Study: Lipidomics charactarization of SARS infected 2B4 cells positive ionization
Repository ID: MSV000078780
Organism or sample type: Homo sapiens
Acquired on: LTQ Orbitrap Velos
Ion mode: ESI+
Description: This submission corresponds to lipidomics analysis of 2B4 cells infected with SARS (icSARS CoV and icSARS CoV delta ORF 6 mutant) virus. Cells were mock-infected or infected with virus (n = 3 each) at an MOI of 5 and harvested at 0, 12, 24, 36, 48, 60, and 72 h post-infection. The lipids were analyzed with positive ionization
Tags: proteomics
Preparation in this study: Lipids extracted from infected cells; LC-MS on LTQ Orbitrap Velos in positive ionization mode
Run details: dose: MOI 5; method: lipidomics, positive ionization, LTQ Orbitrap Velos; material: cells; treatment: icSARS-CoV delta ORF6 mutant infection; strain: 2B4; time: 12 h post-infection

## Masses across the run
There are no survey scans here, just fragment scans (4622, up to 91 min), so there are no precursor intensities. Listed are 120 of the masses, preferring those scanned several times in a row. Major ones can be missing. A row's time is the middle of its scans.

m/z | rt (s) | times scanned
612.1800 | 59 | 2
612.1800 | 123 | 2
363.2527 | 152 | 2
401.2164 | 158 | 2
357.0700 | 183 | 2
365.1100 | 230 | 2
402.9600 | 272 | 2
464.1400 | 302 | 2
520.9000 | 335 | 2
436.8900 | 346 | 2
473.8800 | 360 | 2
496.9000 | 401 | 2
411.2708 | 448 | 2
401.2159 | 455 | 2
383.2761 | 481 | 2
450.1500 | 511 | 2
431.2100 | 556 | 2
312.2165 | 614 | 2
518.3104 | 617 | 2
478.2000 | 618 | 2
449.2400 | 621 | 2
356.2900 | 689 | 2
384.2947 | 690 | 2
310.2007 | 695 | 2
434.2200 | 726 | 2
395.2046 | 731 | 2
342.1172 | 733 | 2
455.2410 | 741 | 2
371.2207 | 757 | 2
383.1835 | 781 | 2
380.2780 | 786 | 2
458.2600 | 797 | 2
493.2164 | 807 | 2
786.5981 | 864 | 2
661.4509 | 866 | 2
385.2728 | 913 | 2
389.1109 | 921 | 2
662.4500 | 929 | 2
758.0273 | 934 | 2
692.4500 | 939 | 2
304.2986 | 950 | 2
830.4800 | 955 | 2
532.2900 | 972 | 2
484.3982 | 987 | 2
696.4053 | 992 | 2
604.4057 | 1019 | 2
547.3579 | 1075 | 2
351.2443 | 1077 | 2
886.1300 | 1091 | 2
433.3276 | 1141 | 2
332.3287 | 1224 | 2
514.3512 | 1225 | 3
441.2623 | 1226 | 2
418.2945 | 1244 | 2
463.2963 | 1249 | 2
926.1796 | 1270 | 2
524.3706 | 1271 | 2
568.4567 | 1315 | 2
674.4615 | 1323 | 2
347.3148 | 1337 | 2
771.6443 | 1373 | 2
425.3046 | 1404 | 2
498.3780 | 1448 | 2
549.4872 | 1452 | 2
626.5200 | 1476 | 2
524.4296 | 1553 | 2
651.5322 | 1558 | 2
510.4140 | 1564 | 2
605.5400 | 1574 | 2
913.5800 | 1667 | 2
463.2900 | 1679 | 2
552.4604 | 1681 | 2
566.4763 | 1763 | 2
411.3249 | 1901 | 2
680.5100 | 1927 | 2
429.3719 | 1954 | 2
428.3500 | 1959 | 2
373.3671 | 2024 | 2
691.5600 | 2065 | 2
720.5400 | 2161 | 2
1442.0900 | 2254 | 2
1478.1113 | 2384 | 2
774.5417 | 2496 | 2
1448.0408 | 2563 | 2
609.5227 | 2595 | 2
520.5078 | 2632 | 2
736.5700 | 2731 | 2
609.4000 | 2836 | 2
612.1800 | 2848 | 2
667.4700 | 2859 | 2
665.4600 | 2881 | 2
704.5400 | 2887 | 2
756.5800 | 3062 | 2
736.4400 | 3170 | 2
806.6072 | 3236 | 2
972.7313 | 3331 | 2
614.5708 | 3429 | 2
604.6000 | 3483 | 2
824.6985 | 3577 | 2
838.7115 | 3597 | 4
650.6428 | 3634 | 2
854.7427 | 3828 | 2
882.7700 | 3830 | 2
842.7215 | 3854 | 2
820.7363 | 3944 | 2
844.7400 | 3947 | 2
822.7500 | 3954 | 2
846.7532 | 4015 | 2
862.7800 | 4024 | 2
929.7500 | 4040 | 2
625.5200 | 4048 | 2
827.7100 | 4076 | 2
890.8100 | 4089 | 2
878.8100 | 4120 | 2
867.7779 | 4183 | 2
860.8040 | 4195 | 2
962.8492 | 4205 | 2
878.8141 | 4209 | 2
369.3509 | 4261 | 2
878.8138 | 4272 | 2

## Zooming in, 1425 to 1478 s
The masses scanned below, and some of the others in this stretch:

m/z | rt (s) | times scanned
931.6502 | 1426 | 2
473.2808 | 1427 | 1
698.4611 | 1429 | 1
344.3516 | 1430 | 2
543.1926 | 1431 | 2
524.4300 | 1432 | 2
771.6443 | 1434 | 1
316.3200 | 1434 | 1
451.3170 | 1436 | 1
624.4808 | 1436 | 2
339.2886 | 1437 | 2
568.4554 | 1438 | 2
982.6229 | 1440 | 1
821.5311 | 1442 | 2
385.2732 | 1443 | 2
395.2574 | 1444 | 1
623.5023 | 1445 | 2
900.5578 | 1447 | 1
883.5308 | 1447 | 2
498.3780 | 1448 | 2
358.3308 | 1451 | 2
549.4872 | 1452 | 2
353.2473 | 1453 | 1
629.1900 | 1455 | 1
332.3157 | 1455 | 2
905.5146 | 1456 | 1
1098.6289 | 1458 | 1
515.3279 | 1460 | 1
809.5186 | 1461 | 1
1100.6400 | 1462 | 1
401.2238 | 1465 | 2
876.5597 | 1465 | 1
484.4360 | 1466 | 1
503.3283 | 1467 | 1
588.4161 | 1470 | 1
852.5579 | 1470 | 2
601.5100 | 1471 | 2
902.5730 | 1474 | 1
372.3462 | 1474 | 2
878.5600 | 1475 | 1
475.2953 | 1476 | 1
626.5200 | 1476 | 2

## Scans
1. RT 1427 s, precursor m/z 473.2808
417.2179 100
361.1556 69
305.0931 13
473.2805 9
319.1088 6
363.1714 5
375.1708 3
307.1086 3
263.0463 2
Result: Likely formula C28H41O4P ([M+H]+, ion C28H42O4P+). (p = 0.92). Class: Organic phosphoric acids and derivatives.
Possible structures for C28H41O4P [M+H]+ (probability):
  0.49 CC(C)(C)c1cc2c(c(C(C)(C)C)c1)OP(=O)(O)Oc1c-2cc(C(C)(C)C)cc1C(C)(C)C
  0.03 CCCc1cc2c(c(C(C)(C)C)c1)OP(=O)(O)Oc1c(cc(CCC)cc1C(C)(C)C)CC2
  0.48 none of these
Fragment ions:
  473.2805 C28H42O4P+ precursor
  417.2179 C24H34O4P+ (loss of C4H8)
  363.1714 C20H28O4P+ (loss of C8H14)
  361.1556 C20H26O4P+ (loss of C8H16)
  319.1088 C17H20O4P+ (loss of C11H22)
  305.0931 C16H18O4P+ (loss of C12H24)

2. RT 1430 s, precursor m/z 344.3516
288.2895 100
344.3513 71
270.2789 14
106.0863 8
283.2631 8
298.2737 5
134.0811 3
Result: The ion is C21H46NO2+. (p = 0.97).
Fragment ions:
  344.3513 C21H46NO2+ precursor
  288.2895 C17H38NO2+ (loss of C4H8)
  270.2789 C17H36NO+ (loss of C4H10O)

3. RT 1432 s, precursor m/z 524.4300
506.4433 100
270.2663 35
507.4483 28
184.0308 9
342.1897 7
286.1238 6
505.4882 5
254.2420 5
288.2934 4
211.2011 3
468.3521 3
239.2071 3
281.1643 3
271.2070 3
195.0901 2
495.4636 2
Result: Best ion formula, uncertain: C31H58NO5+. This scan alone may not settle the call. Much of the strong signal is not assigned to this ion.

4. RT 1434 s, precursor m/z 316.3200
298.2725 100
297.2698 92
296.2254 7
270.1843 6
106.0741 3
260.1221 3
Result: Best ion formula, uncertain: C19H42NO2+. Much of the strong signal is not assigned to this ion.

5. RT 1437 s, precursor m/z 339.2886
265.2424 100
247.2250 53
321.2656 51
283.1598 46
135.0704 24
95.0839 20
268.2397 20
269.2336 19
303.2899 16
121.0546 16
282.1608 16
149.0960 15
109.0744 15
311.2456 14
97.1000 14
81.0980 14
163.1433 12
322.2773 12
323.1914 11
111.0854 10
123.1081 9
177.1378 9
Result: Best ion formula, uncertain: C21H39O3+. Much of the strong signal is not assigned to this ion.

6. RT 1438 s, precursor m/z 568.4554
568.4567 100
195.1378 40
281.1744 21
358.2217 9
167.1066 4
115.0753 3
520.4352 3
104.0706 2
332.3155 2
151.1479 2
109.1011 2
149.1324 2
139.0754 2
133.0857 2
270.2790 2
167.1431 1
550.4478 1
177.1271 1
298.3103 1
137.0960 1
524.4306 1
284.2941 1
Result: Best ion formula, uncertain: C33H62NO6+. (p = 0.54).
Fragment ions:
  568.4567 C33H62NO6+ precursor
  520.4352 C32H58NO4+ (loss of CH4O2)
  358.2217 C18H32NO6+
  332.3155 C19H42NO3+
  281.1744 C16H25O4+
  195.1378 C12H19O2+
  167.1066 C10H15O2+
  151.1479 C11H19+
  149.1324 C11H17+
  139.0754 C8H11O2+
  115.0753 C6H11O2+
  109.1011 C8H13+
  104.0706 C4H10NO2+

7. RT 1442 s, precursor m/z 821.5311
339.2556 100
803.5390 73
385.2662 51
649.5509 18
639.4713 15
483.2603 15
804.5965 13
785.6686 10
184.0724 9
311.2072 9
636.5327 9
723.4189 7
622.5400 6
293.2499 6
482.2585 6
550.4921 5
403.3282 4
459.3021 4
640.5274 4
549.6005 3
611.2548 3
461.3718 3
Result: Best ion formula, uncertain: C46H78O10P+.

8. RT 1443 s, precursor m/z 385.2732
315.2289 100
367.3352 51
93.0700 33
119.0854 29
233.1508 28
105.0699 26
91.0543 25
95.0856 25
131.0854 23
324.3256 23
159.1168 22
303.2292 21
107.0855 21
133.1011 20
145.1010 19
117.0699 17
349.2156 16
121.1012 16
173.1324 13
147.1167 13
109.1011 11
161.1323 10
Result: The ion is C25H37O3+. (p = 0.94).
Fragment ions:
  173.1324 C13H17+
  161.1323 C12H17+
  159.1168 C12H15+
  147.1167 C11H15+
  145.1010 C11H13+
  133.1011 C10H13+
  131.0854 C10H11+
  121.1012 C9H13+
  119.0854 C9H11+
  117.0699 C9H9+
  109.1011 C8H13+
  107.0855 C8H11+
  105.0699 C8H9+
  95.0856 C7H11+
  93.0700 C7H9+
  91.0543 C7H7+

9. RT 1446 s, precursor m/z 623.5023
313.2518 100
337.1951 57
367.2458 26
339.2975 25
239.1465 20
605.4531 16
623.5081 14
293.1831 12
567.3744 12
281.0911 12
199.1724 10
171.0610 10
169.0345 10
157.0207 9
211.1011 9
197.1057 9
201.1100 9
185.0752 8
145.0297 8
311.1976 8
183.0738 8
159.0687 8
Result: The ion is C41H67O4+. This scan alone may not settle the call.

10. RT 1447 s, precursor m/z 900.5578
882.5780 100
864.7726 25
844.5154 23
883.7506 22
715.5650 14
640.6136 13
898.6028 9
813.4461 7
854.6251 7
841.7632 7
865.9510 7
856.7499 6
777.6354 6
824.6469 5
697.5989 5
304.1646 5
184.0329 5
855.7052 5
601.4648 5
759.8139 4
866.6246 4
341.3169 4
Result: The ion is C47H83NO13P+. This ion alone may not settle the call.

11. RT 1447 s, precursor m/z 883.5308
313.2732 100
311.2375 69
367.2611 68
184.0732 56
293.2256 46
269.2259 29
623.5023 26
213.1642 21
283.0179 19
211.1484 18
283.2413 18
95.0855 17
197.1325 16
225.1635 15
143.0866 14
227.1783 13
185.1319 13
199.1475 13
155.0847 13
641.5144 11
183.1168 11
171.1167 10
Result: Low-mass fragments fit 171.1167 C13H15+, 155.0847 C12H11+, 95.0855 C7H11+. Formula: undetermined. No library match.

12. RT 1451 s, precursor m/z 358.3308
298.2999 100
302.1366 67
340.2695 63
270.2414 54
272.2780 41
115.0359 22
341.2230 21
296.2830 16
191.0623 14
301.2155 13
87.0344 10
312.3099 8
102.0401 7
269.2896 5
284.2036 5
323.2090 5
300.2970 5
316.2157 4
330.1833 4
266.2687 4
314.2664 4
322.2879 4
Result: Best ion formula, uncertain: C21H44NO3+. Much of the strong signal is not assigned to this ion.

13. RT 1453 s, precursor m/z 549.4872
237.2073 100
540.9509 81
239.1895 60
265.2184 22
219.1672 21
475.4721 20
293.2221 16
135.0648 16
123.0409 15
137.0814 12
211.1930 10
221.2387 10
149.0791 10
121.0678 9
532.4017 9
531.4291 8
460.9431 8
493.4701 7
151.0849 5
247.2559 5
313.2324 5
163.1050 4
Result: The ion is C35H65O4+. This scan alone may not settle the call. Much of the strong signal is not assigned to this ion.

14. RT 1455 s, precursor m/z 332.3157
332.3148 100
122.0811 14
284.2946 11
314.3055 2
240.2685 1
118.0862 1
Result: Best ion formula, uncertain: C19H42NO3+. (p = 0.62).
Fragment ions:
  332.3148 C19H42NO3+ precursor
  314.3055 C19H40NO2+ (loss of H2O)
  284.2946 C18H38NO+ (loss of CH4O2)
  240.2685 C16H34N+ (loss of C3H8O3)
  122.0811 C4H12NO3+
  118.0862 C5H12NO2+

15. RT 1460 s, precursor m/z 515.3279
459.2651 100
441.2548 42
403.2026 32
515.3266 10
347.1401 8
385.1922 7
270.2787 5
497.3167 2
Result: Best ion formula, uncertain: C31H48O4P+. (p = 0.57).
Fragment ions:
  515.3266 C31H48O4P+ precursor
  459.2651 C27H40O4P+ (loss of C4H8)
  441.2548 C27H38O3P+ (loss of C4H10O)
  403.2026 C23H32O4P+ (loss of C8H16)
  385.1922 C23H30O3P+ (loss of C8H18O)
  347.1401 C19H24O4P+ (loss of C12H24)

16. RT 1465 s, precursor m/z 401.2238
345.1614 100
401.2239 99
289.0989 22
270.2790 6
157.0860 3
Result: Neutral losses: C4H8 to 345.1614. Ranked ion formulas (unconfirmed): C14H33N4O9+ 0.19. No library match.

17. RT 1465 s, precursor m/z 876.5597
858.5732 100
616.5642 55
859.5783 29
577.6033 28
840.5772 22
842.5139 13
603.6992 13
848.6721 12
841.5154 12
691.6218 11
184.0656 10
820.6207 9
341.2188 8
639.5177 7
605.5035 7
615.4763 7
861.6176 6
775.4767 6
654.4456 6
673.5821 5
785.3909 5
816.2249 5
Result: Best ion formula, uncertain: C45H83NO13P+. This ion alone may not settle the call. Much of the strong signal is not assigned to this ion.

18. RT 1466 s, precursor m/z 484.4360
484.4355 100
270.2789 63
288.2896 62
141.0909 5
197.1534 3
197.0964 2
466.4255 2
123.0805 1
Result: Best ion formula, uncertain: C29H58NO4+. (p = 0.82).
Fragment ions:
  484.4355 C29H58NO4+ precursor
  288.2896 C17H38NO2+ (loss of C12H20O2)
  270.2789 C17H36NO+
  197.1534 C12H21O2+
  141.0909 C8H13O2+

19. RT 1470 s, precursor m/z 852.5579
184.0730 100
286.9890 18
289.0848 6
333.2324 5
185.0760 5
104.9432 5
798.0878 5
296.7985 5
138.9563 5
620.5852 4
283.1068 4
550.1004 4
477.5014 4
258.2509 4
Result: Best ion formula, uncertain: C43H83NO13P+. This scan alone may not settle the call. (p = 0.72).
Fragment ions:
  289.0848 C19H13O3+
  184.0730 C5H15NO4P+

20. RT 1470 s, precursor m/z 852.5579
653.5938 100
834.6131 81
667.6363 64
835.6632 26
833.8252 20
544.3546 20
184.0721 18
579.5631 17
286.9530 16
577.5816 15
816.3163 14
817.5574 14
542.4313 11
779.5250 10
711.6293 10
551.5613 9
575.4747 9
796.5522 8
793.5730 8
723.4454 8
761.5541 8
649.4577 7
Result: Best ion formula, uncertain: C43H83NO13P+. This scan alone may not settle the call.

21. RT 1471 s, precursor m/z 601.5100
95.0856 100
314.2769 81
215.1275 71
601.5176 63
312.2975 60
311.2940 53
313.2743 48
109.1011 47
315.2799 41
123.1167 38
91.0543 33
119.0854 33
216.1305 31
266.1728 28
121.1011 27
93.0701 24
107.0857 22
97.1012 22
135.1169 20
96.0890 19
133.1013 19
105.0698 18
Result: Low-mass fragments fit 135.1169 C10H15+, 133.1013 C10H13+, 123.1167 C9H15+, 121.1011 C9H13+, 119.0854 C9H11+, 109.1011 C8H13+, 107.0857 C8H11+, 105.0698 C8H9+, 97.1012 C7H13+, 95.0856 C7H11+, 93.0701 C7H9+, 91.0543 C7H7+. Often a marker: 91.0543 (benzyl or tropylium); isomers are possible. Formula: undetermined. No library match.

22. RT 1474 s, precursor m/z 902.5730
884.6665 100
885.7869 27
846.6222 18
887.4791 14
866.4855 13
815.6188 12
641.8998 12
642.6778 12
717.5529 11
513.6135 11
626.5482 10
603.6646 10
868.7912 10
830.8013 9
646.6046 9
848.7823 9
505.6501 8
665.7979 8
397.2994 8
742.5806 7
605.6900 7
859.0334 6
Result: Best ion formula, uncertain: C47H85NO13P+. Much of the strong signal is not assigned to this ion.

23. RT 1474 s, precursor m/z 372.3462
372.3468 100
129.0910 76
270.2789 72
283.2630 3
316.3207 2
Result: The ion is C22H46NO3+. This scan alone may not settle the call. (p = 0.92).
Fragment ions:
  372.3468 C22H46NO3+ precursor
  270.2789 C17H36NO+ (loss of C5H10O2)
  129.0910 C7H13O2+

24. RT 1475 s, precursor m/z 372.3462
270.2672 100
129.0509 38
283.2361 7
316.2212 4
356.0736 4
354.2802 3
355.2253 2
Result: Best ion formula, uncertain: C22H46NO3+. This scan alone may not settle the call. Much of the strong signal is not assigned to this ion.

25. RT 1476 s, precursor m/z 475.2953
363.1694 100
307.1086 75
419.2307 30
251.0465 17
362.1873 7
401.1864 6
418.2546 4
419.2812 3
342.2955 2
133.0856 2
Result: Best ion formula, uncertain: C28H44O4P+. The call may need more than this one scan.

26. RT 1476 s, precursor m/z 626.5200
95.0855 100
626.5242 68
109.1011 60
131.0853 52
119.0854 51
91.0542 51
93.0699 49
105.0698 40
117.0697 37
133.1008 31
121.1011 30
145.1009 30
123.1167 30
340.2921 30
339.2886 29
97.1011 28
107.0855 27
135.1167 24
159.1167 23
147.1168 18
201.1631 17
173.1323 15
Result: Low-mass fragments fit 173.1323 C13H17+, 159.1167 C12H15+, 147.1168 C11H15+, 145.1009 C11H13+, 135.1167 C10H15+, 133.1008 C10H13+, 131.0853 C10H11+, 123.1167 C9H15+, 121.1011 C9H13+, 119.0854 C9H11+, 117.0697 C9H9+, 109.1011 C8H13+, 107.0855 C8H11+, 105.0698 C8H9+, 97.1011 C7H13+, 95.0855 C7H11+, 93.0699 C7H9+, 91.0542 C7H7+. Often a marker: 91.0542 (benzyl or tropylium); isomers are possible. Formula: undetermined. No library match.

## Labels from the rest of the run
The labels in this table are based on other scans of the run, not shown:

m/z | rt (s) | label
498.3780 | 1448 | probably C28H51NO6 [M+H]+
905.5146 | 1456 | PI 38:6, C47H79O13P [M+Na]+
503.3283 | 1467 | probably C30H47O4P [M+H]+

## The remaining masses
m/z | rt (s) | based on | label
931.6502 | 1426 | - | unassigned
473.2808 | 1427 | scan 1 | probably C28H41O4P [M+H]+
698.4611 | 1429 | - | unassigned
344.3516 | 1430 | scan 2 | C21H46NO2+
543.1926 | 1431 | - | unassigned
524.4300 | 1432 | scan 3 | tentatively C31H58NO5+ (the spectrum may be mixed)
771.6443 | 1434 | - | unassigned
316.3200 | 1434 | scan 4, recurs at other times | tentatively C19H42NO2+ (the spectrum may be mixed) (perhaps background, or a peak's tail)
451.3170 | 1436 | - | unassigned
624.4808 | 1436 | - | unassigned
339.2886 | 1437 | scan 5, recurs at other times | tentatively C21H39O3+ (the spectrum may be mixed) (perhaps background, or a peak's tail)
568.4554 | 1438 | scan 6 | tentatively C33H62NO6+
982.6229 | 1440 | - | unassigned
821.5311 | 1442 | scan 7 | tentatively C46H78O10P+
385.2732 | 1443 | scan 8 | C25H37O3+
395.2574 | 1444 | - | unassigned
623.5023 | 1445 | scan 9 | probably C41H67O4+
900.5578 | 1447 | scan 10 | probably C47H83NO13P+
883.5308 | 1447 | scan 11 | unassigned
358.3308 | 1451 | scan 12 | tentatively C21H44NO3+ (the spectrum may be mixed)
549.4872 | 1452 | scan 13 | probably C35H65O4+ (the spectrum may be mixed)
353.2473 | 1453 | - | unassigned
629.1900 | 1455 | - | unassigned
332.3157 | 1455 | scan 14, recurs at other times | tentatively C19H42NO3+ (perhaps background, or a peak's tail)
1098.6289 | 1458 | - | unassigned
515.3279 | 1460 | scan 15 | tentatively C31H48O4P+
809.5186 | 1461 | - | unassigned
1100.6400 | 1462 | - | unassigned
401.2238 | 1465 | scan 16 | unassigned
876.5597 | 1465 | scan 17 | tentatively C45H83NO13P+ (the spectrum may be mixed)
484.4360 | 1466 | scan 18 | tentatively C29H58NO4+
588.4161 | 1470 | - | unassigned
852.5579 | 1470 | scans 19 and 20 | tentatively C43H83NO13P+
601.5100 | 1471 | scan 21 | unassigned
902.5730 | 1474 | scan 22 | tentatively C47H85NO13P+ (the spectrum may be mixed)
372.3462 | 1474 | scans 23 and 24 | probably C22H46NO3+
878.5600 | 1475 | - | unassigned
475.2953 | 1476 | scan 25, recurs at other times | tentatively C28H44O4P+ (perhaps background, or a peak's tail)
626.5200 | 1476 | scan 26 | unassigned